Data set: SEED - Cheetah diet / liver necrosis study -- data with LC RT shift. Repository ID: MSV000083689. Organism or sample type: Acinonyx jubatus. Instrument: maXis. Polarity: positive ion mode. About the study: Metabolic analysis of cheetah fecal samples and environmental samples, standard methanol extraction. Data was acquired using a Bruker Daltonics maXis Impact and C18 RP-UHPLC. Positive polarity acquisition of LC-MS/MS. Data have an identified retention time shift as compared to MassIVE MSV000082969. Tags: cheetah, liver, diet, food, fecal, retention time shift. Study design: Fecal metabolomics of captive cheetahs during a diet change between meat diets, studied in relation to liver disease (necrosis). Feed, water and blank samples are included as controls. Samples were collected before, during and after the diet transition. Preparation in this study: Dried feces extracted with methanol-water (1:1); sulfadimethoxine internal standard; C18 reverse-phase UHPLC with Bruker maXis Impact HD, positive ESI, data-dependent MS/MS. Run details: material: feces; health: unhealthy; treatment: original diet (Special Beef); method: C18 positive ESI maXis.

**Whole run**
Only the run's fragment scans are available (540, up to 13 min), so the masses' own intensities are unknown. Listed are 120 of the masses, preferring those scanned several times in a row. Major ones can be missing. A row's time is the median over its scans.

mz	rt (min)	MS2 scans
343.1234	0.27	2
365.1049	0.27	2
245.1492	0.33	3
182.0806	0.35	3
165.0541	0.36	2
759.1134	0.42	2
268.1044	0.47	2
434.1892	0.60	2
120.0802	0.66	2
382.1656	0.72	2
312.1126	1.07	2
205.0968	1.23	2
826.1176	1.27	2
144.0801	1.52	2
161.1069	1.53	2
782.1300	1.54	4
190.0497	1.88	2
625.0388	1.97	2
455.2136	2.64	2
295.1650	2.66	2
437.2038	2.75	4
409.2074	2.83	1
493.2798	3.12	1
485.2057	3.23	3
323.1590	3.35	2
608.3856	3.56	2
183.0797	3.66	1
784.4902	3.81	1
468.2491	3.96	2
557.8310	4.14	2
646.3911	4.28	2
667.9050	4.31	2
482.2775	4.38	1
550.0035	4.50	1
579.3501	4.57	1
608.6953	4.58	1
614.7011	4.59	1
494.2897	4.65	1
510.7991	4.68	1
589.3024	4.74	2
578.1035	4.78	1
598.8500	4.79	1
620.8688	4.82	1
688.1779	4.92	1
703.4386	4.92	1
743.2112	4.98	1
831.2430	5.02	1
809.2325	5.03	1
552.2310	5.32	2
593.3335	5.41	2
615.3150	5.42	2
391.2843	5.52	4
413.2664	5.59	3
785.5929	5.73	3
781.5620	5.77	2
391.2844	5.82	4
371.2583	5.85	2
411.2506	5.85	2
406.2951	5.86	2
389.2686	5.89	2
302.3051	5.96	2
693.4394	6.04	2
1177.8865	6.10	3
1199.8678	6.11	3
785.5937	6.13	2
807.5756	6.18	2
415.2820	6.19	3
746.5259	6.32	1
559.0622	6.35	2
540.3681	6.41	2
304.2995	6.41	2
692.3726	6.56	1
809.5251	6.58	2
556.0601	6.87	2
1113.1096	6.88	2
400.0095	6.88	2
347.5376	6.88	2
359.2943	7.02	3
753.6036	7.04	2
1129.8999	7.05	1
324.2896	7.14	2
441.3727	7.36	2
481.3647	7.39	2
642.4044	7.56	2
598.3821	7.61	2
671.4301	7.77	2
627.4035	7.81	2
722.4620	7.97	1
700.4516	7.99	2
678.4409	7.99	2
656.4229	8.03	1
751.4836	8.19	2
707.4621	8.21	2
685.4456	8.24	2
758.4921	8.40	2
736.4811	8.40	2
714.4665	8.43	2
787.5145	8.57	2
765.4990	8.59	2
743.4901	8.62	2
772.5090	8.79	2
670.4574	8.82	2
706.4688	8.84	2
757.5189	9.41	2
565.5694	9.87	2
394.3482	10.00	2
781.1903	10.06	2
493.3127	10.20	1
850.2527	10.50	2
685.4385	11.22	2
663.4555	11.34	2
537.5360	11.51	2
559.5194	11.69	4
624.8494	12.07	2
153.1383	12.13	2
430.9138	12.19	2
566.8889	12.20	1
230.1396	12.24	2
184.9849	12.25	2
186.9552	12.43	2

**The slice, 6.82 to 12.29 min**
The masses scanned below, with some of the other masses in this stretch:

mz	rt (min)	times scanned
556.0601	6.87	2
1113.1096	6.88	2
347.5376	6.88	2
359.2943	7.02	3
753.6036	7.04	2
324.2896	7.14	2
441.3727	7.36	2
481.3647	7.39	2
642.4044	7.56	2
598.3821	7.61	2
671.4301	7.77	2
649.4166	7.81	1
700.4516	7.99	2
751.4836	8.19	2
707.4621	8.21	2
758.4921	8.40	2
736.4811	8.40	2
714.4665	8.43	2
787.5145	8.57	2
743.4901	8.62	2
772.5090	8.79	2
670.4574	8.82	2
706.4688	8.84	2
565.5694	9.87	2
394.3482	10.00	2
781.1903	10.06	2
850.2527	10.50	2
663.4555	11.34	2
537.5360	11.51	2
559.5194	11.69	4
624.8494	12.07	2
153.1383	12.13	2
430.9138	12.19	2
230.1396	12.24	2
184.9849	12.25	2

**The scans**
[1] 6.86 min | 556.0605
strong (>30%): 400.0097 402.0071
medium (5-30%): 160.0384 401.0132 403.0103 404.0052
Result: Tentative: Fluralaner (C22H17Cl2F6N3O3, [M+H]+), FC(F)(F)CNC(=O)CNC(=O)c1ccc(C2=NOC(c3cc(Cl)cc(Cl)c3)(C(F)(F)F)C2)cc1C, or a close isomer.

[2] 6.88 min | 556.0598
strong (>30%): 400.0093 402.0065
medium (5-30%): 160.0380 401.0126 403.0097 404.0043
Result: Candidate ion formulas, none certain: C22H22NO12S2+ 0.17. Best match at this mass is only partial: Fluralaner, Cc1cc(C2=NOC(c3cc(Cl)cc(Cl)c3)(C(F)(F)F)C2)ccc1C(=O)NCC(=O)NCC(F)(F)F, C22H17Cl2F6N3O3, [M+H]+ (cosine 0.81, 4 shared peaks).

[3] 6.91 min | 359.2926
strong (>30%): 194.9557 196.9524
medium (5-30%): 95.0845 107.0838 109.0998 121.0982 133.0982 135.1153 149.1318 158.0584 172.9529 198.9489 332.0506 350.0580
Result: Tentative composition C24H39O2+. A better scan would help confirm this. Some main peaks are unassigned, so the spectrum may be mixed.

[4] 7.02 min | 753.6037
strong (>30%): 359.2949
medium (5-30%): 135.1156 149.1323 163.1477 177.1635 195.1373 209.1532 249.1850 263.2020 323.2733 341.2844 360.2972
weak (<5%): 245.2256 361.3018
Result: Peaks explained: 359.2949 C24H39O2+, 341.2844 C24H37O+, 323.2733 C24H35+, 195.1373 C12H19O2+, 163.1477 C12H19+, 149.1323 C11H17+. The ion is C48H81O6+. Class: Steroids and steroid derivatives.

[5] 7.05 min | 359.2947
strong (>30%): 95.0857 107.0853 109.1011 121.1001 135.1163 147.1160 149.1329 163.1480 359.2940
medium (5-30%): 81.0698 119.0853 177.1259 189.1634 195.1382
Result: The ion is C24H39O2+. Class: Steroids and steroid derivatives.

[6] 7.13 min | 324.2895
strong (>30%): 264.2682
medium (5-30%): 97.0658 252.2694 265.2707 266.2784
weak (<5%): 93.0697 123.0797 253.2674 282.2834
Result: Losses from the precursor: C2H4O2 to 264.2682. Fragment formulas: 264.2682 C18H34N+, 252.2694 C17H34N+, 93.0697 C7H9+. Probably Cer 20:1;O2, C20H39NO3, as [M+H-H2O]+.

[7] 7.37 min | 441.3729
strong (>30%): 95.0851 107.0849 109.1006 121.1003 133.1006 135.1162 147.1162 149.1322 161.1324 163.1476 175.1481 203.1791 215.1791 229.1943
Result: Fragments: 229.1943 C17H25+, 203.1791 C15H23+, 163.1476 C12H19+, 161.1324 C12H17+, 135.1162 C10H15+, 95.0851 C7H11+. [M+H]+, C30H48O2, CC1(C)C=CC2(C)CCC3(C)C(=CCC4C5(C)CCC(O)C(C)(CO)C5CCC43C)C2C1, Soyaspongenol C [level 2]. Compound class: Lipids and lipid-like molecules > Prenol lipids.

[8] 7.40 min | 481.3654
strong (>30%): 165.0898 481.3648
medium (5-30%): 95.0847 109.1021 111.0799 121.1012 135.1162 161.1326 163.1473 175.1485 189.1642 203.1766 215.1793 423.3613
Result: Ion C30H50NaO3+, likely [M+Na]+ of C30H50O3; structure open.

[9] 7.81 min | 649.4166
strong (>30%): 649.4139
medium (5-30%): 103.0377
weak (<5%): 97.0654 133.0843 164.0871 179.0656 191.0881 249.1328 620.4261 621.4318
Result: Low-mass fragments fit 103.0377 C4H7O3+, 97.0654 C6H9O+. Formula: undetermined. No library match.

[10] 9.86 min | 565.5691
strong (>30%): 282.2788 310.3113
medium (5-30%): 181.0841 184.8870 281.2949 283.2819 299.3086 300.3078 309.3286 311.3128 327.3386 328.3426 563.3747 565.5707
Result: Tentative composition C36H73N2O2+. This spectrum alone may not be enough to confirm it.
Structure candidates for C36H72N2O2 [M+H]+, most likely first:
  N-[2-(hexadecanoylamino)ethyl]octadecanamide, CCCCCCCCCCCCCCCCCC(=O)NCCNC(=O)CCCCCCCCCCCCCCC 0.10
  CCCCCCCCCCCCCCCC(=O)NCCN(CC)C(=O)CCCCCCCCCCCCCCC (in silico) 0.04
  other 0.86

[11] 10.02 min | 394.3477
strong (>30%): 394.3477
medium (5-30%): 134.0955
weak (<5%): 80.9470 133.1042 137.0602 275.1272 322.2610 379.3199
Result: [M+H]+ of C28H43N; best candidate, uncertain: DODPA, CC(C)(C)CC(C)(C)c1ccc(Nc2ccc(C(C)(C)CC(C)(C)C)cc2)cc1. Class: Benzene and substituted derivatives. A better scan would help confirm this.
Structure candidates for C28H43N [M+H]+, most likely first:
  DODPA, CC(C)(C)CC(C)(C)c1ccc(Nc2ccc(C(C)(C)CC(C)(C)C)cc2)cc1 0.62
  CCCCCC(C)(C)c1ccc(Nc2ccc(C(C)(C)CCCCC)cc2)cc1 0.12
  CCC(C)(C)C(C)(C)c1ccc(Nc2ccc(C(C)(C)C(C)(C)CC)cc2)cc1 0.06
  CCCC(C)C(C)(C)c1ccc(Nc2ccc(C(C)(C)C(C)CCC)cc2)cc1 0.04
  other 0.16

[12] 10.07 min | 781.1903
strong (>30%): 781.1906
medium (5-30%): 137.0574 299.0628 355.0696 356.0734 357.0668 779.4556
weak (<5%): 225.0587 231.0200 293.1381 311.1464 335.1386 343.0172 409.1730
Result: Likely siloxane background ion. A better scan would help confirm this.

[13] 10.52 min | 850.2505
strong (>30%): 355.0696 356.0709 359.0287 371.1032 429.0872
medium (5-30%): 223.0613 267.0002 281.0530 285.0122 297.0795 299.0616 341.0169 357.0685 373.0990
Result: Likely siloxane background ion.

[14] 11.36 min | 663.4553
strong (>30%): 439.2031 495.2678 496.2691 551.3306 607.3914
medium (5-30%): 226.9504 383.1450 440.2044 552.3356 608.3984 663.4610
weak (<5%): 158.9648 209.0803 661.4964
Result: Losses from the precursor: C4H8 to 607.3914. Likely Tris(2,4-di-tert-butylphenyl)phosphate, CC(C)(C)c1ccc(OP(=O)(Oc2ccc(C(C)(C)C)cc2C(C)(C)C)Oc2ccc(C(C)(C)C)cc2C(C)(C)C)c(C(C)(C)C)c1 (C42H63O4P, [M+H]+).

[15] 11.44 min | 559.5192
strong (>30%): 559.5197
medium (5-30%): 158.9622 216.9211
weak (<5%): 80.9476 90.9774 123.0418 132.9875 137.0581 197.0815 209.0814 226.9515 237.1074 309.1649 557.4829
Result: Likely inorganic or metal-containing ion.

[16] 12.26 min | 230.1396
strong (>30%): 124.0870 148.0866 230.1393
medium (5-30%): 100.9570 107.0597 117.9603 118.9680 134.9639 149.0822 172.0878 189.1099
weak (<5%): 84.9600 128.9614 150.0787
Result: The ion is C12H16N5+. Class: Diazines.

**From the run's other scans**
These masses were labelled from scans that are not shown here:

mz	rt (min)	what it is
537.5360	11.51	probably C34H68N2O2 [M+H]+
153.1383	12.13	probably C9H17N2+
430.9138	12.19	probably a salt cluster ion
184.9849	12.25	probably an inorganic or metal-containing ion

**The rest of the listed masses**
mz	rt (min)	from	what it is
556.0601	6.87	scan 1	tentatively Fluralaner or an isomer, C22H17Cl2F6N3O3 [M+H]+
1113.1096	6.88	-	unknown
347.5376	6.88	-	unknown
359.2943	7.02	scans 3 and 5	tentatively C24H39O2+ (the spectrum may be mixed)
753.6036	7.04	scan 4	C48H81O6+
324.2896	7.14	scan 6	likely Cer 20:1;O2, C20H39NO3 [M+H-H2O]+
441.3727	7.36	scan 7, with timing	putatively Soyaspongenol C, C30H48O2 [M+H]+, though it may just be [M+H-H2O]+ of the molecule that gives 481.3647 (C30H50O3)
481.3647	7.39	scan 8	probably C30H50O3 [M+Na]+
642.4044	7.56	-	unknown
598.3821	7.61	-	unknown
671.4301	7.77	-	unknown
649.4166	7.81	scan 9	unknown
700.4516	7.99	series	likely an ethoxylated polymer, one of a series with steps of C2H4O
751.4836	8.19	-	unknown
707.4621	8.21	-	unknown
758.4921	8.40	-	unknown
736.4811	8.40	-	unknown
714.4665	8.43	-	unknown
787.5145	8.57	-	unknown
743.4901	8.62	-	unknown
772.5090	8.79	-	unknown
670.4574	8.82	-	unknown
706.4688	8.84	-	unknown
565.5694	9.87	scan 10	tentatively C36H73N2O2+
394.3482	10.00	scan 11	tentatively DODPA, C28H43N [M+H]+, usually a lab contaminant
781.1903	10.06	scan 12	probably a siloxane background ion
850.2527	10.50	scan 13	probably a siloxane background ion
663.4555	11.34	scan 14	likely Tris(2,4-di-tert-butylphenyl)phosphate, C42H63O4P [M+H]+, usually a lab contaminant
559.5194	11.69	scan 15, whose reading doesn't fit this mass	unknown
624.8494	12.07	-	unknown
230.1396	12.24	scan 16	C12H16N5+